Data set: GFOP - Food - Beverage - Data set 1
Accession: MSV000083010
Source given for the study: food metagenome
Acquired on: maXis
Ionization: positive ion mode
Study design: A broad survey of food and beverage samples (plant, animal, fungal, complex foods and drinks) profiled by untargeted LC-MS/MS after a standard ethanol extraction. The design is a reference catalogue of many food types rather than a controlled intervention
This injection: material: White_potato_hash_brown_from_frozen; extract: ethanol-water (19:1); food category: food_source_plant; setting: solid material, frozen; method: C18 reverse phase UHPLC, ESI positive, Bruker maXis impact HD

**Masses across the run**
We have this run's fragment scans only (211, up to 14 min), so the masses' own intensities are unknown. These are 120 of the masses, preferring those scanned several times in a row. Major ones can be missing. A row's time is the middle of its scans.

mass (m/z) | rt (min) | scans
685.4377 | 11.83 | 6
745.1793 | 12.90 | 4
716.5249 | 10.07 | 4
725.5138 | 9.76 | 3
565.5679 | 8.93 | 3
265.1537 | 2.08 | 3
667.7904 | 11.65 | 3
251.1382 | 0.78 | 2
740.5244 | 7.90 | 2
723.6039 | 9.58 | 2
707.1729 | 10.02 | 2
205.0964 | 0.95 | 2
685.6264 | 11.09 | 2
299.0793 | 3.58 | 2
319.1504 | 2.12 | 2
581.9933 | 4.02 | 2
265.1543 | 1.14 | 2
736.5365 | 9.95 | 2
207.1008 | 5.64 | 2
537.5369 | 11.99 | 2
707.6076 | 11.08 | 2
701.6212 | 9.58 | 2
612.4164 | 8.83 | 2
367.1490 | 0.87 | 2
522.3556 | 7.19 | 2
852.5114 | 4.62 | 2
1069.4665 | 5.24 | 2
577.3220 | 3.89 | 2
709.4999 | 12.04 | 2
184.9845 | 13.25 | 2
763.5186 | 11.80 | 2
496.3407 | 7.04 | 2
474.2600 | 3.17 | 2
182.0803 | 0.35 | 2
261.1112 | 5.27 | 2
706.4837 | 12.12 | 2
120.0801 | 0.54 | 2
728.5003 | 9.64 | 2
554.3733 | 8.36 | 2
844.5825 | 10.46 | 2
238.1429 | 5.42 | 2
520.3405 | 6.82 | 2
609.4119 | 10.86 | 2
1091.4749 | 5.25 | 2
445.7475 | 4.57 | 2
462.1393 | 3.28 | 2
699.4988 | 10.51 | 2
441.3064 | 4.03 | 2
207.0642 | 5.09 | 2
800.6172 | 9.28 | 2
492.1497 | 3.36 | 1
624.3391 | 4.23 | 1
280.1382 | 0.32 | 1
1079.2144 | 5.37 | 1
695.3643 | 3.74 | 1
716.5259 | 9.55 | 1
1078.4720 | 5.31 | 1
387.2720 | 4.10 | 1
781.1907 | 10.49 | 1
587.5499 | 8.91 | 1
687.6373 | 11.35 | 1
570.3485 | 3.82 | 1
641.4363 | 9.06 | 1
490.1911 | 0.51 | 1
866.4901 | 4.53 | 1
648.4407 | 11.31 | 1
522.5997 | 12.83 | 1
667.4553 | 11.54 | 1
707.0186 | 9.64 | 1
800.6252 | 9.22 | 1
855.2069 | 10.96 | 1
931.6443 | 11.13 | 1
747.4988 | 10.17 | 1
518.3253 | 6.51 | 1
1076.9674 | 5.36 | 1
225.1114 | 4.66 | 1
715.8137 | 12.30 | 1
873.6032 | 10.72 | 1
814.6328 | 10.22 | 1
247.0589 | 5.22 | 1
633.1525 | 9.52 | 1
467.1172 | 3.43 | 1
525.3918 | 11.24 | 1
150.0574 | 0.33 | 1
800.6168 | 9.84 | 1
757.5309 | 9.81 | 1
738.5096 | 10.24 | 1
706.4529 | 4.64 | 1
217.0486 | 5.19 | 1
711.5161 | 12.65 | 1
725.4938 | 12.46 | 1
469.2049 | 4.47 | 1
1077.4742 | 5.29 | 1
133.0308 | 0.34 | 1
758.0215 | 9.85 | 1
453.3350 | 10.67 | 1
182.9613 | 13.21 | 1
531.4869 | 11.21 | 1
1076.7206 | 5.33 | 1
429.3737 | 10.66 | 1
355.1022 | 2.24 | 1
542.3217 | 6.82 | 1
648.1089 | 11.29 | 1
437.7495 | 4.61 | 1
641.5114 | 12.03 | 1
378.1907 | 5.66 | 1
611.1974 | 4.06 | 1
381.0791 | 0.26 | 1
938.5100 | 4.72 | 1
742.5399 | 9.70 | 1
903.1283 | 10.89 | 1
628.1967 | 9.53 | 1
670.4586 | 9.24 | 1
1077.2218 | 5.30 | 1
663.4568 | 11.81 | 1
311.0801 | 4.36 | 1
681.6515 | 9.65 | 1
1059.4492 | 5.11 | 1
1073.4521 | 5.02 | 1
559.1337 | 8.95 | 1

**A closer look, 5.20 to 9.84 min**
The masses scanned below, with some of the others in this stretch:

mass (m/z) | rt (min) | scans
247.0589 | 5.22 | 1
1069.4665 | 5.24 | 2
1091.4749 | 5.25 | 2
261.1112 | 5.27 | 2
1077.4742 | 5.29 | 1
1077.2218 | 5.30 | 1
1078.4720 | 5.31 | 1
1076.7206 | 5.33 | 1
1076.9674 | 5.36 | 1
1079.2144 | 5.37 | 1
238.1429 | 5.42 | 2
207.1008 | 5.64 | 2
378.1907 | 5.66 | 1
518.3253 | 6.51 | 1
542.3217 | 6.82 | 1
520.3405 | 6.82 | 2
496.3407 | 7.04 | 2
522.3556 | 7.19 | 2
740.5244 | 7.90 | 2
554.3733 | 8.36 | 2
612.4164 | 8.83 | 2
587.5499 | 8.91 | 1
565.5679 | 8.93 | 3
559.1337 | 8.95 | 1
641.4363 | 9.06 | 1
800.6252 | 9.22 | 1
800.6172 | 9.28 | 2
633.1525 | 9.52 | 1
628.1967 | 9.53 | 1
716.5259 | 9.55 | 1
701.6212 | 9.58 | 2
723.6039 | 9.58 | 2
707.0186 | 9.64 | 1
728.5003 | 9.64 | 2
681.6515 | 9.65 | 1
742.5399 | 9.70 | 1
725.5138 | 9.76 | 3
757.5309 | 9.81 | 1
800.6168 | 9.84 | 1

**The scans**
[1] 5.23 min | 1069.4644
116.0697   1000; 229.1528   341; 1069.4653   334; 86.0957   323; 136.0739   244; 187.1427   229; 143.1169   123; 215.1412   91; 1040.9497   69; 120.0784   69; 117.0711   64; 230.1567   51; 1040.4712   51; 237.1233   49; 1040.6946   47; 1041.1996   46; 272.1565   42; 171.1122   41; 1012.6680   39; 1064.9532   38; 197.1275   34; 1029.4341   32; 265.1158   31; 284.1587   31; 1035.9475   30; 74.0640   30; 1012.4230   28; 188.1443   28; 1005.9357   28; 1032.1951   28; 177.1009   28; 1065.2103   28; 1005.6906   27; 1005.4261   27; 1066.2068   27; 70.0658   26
Fragments with one fitting formula: 116.0697 C5H10NO2+, 86.0957 C5H12N+. Formula: undetermined. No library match.

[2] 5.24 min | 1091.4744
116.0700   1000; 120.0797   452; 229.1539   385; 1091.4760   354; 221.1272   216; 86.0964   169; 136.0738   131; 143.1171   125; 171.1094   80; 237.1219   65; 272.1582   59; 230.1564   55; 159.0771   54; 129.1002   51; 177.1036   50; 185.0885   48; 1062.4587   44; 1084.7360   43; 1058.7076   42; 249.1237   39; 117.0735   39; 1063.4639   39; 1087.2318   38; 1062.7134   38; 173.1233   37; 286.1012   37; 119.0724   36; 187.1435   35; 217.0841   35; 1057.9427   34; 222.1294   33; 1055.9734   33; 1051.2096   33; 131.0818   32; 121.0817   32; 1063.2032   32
Fragments with one fitting formula: 116.0700 C5H10NO2+, 86.0964 C5H12N+. Formula: undetermined. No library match.

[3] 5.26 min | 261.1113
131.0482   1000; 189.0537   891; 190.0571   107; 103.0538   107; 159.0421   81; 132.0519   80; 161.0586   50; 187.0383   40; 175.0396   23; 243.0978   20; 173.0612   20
Ion C15H17O4+, likely [M+H]+ of C15H16O4; structure open. Estimated probability 0.74. Class: Coumarins and derivatives.
Structure candidates, most likely first:
  Meranzin, COc1ccc2ccc(=O)oc2c1CC(O)C(C)(C)O as [M+H-H2O]+, p=0.13
  Isomeranzin, COc1ccc2ccc(=O)oc2c1CC(=O)C(C)C as [M+H]+, p=0.09
  Meranzin, COc1ccc2ccc(=O)oc2c1CC1OC1(C)C as [M+H]+, p=0.08
  not listed, p=0.70
Peak formulas, by exact mass:
  189.0537 = C11H9O3+ loss of C4H8O
  187.0383 = C11H7O3+ loss of C4H10O
  161.0586 = C10H9O2+
  159.0421 = C10H7O2+
  131.0482 = C9H7O+
  103.0538 = C8H7+

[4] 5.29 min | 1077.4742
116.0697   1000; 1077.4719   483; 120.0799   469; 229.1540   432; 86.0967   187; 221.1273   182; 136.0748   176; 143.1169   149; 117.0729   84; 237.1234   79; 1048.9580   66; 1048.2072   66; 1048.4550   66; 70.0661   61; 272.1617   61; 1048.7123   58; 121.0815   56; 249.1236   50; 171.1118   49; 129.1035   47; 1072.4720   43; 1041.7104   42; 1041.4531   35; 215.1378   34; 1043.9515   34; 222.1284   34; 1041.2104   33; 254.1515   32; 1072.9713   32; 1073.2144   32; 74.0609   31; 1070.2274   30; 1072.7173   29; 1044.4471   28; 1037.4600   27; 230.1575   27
Fragments with one fitting formula: 116.0697 C5H10NO2+, 86.0967 C5H12N+, 70.0661 C4H8N+. Formula: undetermined. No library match.

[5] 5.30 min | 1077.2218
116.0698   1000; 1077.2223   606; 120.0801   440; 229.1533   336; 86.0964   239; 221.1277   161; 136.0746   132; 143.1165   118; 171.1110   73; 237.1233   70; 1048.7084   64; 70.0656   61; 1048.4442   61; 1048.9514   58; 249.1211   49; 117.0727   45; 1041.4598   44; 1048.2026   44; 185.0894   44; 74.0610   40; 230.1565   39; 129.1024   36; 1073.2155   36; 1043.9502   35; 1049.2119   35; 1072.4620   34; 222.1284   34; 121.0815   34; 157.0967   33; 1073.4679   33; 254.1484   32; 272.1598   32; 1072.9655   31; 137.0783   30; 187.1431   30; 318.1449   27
Fragments with one fitting formula: 116.0698 C5H10NO2+, 86.0964 C5H12N+, 70.0656 C4H8N+. Formula: undetermined. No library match.

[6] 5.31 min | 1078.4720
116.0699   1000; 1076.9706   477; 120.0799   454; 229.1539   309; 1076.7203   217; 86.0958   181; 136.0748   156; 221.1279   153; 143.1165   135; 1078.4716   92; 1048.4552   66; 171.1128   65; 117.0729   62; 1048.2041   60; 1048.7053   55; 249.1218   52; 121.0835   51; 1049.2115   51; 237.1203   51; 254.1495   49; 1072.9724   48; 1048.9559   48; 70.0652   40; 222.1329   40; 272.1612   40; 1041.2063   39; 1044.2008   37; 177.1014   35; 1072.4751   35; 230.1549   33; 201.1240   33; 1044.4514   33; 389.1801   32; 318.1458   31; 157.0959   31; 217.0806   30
Fragments with one fitting formula: 116.0699 C5H10NO2+, 86.0958 C5H12N+. Formula: undetermined. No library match.

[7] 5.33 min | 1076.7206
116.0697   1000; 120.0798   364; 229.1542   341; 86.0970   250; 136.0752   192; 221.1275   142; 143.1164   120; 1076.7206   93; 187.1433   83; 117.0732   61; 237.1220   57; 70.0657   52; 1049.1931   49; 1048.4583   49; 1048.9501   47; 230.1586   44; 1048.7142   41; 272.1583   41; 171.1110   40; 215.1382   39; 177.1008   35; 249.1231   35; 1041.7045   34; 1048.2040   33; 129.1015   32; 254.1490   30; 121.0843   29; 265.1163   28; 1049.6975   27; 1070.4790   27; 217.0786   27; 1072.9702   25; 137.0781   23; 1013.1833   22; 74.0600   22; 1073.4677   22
Tentative composition C56H98N7O13+. Estimated probability 0.56.
Peak formulas, by exact mass:
  1076.7206 = C56H98N7O13+ (precursor)
  237.1220 = C12H17N2O3+
  229.1542 = C11H21N2O3+
  221.1275 = C12H17N2O2+
  187.1433 = C9H19N2O2+
  171.1110 = C8H15N2O2+
  143.1164 = C7H15N2O+
  136.0752 = C8H10NO+
  120.0798 = C8H10N+
  116.0697 = C5H10NO2+
  86.0970 = C5H12N+
  70.0657 = C4H8N+

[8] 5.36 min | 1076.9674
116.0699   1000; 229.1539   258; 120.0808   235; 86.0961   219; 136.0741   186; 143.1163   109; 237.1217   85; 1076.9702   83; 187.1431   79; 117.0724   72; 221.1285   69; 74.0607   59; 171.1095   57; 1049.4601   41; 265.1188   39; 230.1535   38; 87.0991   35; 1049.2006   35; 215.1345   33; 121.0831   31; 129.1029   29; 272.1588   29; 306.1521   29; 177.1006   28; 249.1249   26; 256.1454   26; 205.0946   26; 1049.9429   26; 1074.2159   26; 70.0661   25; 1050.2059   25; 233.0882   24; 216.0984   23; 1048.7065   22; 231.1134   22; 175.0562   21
Fragments with one fitting formula: 116.0699 C5H10NO2+, 86.0961 C5H12N+, 74.0607 C3H8NO+. Formula: undetermined. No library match.

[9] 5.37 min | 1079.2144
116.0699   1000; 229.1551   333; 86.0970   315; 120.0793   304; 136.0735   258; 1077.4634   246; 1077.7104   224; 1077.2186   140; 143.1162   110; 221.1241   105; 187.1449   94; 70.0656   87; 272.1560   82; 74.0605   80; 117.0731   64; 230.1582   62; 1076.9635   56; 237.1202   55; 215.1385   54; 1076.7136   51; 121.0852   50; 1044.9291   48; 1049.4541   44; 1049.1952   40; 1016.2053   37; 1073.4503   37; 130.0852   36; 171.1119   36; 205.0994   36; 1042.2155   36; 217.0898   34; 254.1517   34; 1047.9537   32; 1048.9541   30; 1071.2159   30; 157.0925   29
Fragments with one fitting formula: 116.0699 C5H10NO2+, 86.0970 C5H12N+, 74.0605 C3H8NO+, 70.0656 C4H8N+. Formula: undetermined. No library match.

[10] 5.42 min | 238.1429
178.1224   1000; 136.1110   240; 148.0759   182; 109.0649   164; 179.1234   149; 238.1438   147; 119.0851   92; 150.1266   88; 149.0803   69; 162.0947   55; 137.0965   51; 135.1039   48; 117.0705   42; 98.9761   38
Ion C13H20NO3+, likely [M+H]+ of C13H19NO3; structure open. Estimated probability 0.85.
Peak formulas, by exact mass:
  238.1438 = C13H20NO3+ (precursor)
  178.1224 = C11H16NO+ loss of C2H4O2
  150.1266 = C10H16N+ loss of C3H4O3
  148.0759 = C9H10NO+ loss of C4H10O2
  137.0965 = C9H13O+
  136.1110 = C9H14N+
  119.0851 = C9H11+
  117.0705 = C9H9+
  109.0649 = C7H9O+

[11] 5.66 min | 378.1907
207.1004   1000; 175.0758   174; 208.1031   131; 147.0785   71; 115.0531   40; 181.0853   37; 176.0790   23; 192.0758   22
Ion C20H28NO6+, likely [M+NH4]+ of C20H24O6; structure open. Estimated probability 0.76.
Structure candidates for C20H24O6 [M+NH4]+, most likely first:
  COc1cc(C2CC(C)c3cc(OC)c(O)c(OC)c32)cc(OC)c1O, p=0.18
  COc1cc(C=CC(C)c2cc(OC)c(O)c(OC)c2)cc(OC)c1O, p=0.09
  COc1cc(C2CCCc3cc(OC)c(O)c(OC)c32)cc(OC)c1O (in silico), p=0.03
  not listed, p=0.70
Peak formulas, by exact mass:
  207.1004 = C12H15O3+
  175.0758 = C11H11O2+
  147.0785 = C10H11O+
  115.0531 = C9H7+

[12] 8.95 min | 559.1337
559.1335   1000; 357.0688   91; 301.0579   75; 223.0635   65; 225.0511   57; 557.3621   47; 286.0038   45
Likely siloxane background ion. A better scan would help confirm this. Estimated probability 0.93.

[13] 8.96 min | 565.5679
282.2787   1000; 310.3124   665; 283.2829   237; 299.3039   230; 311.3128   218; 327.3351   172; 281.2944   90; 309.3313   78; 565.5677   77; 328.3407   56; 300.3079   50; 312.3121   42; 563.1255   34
[M+H]+ of C36H72N2O2; a weak lead is N-[2-(hexadecanoylamino)ethyl]octadecanamide, CCCCCCCCCCCCCCCCCC(=O)NCCNC(=O)CCCCCCCCCCCCCCC or something close to it. Estimated probability 0.52. Class: Fatty Acyls.
Structure candidates for C36H72N2O2 [M+H]+, most likely first:
  N-[2-(hexadecanoylamino)ethyl]octadecanamide, CCCCCCCCCCCCCCCCCC(=O)NCCNC(=O)CCCCCCCCCCCCCCC, p=0.43
  not listed, p=0.57
Peak formulas, by exact mass:
  565.5677 = C36H73N2O2+ (precursor)
  327.3351 = C20H43N2O+
  310.3124 = C20H40NO+
  299.3039 = C18H39N2O+
  282.2787 = C18H36NO+
  281.2944 = C18H37N2+

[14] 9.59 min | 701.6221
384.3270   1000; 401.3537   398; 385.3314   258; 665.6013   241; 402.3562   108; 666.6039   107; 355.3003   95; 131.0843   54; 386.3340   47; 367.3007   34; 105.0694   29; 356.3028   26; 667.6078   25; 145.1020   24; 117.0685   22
Tentative composition C44H81N2O4+. Estimated probability 0.67. Class: Fatty Acyls.
Structure candidates for C44H80N2O4 [M+H]+, most likely first:
  CCCCCCC(O)CCCCCCCCCCC(=O)NCc1cccc(CNC(=O)CCCCCCCCCCC(O)CCCCCC)c1, p=0.28
  CCCCCCC(O)CCCCCCCCCCC(=O)NCc1ccc(CNC(=O)CCCCCCCCCCC(O)CCCCCC)cc1, p=0.17
  CCCCCCCC(O)CCCCCCCCCC(=O)NCc1cccc(CNC(=O)CCCCCCCCCC(O)CCCCCCC)c1, p=0.03
  not listed, p=0.52
Peak formulas, by exact mass:
  665.6013 = C44H77N2O2+ loss of 2 H2O
  401.3537 = C26H45N2O+
  384.3270 = C26H42NO+
  355.3003 = C25H39O+
  131.0843 = C10H11+

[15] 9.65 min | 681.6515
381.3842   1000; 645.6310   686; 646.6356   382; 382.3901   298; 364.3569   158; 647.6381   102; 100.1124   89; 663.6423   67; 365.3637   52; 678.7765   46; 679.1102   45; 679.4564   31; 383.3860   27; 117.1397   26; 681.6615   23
[M+H]+ of C42H84N2O4; a weak lead is CCCCCCC(O)CCCCCCCCCCC(=O)NCCCCCCNC(=O)CCCCCCCCCCC(O)CCCCCC or something close to it. Estimated probability 0.51. Class: Fatty Acyls.
Peak formulas, by exact mass:
  663.6423 = C42H83N2O3+ loss of H2O
  645.6310 = C42H81N2O2+ loss of 2 H2O
  381.3842 = C24H49N2O+
  364.3569 = C24H46NO+
  100.1124 = C6H14N+

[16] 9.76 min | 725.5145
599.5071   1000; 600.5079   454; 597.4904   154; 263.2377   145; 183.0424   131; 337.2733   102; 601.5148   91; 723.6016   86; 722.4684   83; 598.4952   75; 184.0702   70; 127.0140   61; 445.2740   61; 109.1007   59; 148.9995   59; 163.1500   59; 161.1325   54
Ion formula C41H74O8P+; adduct and structure open.

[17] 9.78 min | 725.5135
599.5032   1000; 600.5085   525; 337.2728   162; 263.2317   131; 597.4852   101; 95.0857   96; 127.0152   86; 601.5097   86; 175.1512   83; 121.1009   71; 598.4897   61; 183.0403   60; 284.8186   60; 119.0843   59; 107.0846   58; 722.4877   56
Ion C41H74O8P+, likely [M+H]+ of C41H73O8P; structure open. Estimated probability 0.95.
Peak formulas, by exact mass:
  599.5032 = C39H67O4+
  337.2728 = C21H37O3+
  183.0403 = C5H12O5P+
  127.0152 = C2H8O4P+
  121.1009 = C9H13+
  119.0843 = C9H11+
  107.0846 = C8H11+
  95.0857 = C7H11+

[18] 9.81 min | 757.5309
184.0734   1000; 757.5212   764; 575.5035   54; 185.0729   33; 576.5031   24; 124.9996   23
Tentatively the lipid SM 39:9;O2 (C44H73N2O6P, [M+H]+). Estimated probability 0.60.

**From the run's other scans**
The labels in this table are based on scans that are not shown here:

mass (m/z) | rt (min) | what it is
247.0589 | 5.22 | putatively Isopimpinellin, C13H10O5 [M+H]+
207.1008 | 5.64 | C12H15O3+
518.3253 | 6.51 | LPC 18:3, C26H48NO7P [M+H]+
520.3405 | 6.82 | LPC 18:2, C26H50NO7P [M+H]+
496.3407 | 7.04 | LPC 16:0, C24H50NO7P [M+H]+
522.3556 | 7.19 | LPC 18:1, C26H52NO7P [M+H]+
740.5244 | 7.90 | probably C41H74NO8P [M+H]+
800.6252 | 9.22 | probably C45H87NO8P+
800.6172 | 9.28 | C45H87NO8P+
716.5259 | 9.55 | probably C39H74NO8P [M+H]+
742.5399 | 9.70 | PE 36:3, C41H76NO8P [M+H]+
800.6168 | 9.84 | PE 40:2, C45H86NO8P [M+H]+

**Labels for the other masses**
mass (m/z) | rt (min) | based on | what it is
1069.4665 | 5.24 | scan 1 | unlabelled
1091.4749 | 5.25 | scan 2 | unlabelled
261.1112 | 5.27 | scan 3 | probably C15H16O4 [M+H]+
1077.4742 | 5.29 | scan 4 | unlabelled
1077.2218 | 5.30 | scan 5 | unlabelled
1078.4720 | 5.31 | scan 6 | unlabelled
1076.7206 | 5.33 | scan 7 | tentatively C56H98N7O13+
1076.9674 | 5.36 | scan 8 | unlabelled
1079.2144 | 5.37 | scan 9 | unlabelled
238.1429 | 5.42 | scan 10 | probably C13H19NO3 [M+H]+
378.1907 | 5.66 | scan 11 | probably C20H24O6 [M+NH4]+
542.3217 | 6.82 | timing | probably [M+Na]+ of the molecule that gives 520.3405 (LPC 18:2)
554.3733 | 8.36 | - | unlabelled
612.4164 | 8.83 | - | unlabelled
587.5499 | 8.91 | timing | probably [M+Na]+ of the molecule that gives 565.5679 (tentatively N-[2-(hexadecanoylamino)ethyl]octadecanamide or an isomer), usually a lab contaminant
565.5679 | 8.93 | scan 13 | tentatively N-[2-(hexadecanoylamino)ethyl]octadecanamide or an isomer, C36H72N2O2 [M+H]+, usually a lab contaminant
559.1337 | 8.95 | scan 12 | probably a siloxane background ion
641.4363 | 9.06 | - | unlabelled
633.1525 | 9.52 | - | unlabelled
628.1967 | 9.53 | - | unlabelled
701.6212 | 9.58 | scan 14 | tentatively C44H81N2O4+
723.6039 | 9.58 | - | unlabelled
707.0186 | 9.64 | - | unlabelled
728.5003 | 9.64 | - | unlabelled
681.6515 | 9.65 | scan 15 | tentatively CCCCCCC(O)CCCCCCCCCCC(=O)NCCCCCCNC(=O)CCCCCCCCCCC(O)CCCCCC or an isomer, C42H84N2O4 [M+H]+, usually a lab contaminant
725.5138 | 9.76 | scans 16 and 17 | probably C41H73O8P [M+H]+
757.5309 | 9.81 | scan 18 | tentatively SM 39:9;O2, C44H73N2O6P [M+H]+

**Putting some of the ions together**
- At 6.82 min, 2 masses probably come from one molecule, LPC 18:2 (C26H50NO7P): 520.3405 [M+H]+ and 542.3217 [M+Na]+.
- At 8.93 min, 2 masses probably come from one molecule, tentatively N-[2-(hexadecanoylamino)ethyl]octadecanamide or an isomer (C36H72N2O2), usually a lab contaminant: 565.5679 [M+H]+ and 587.5499 [M+Na]+.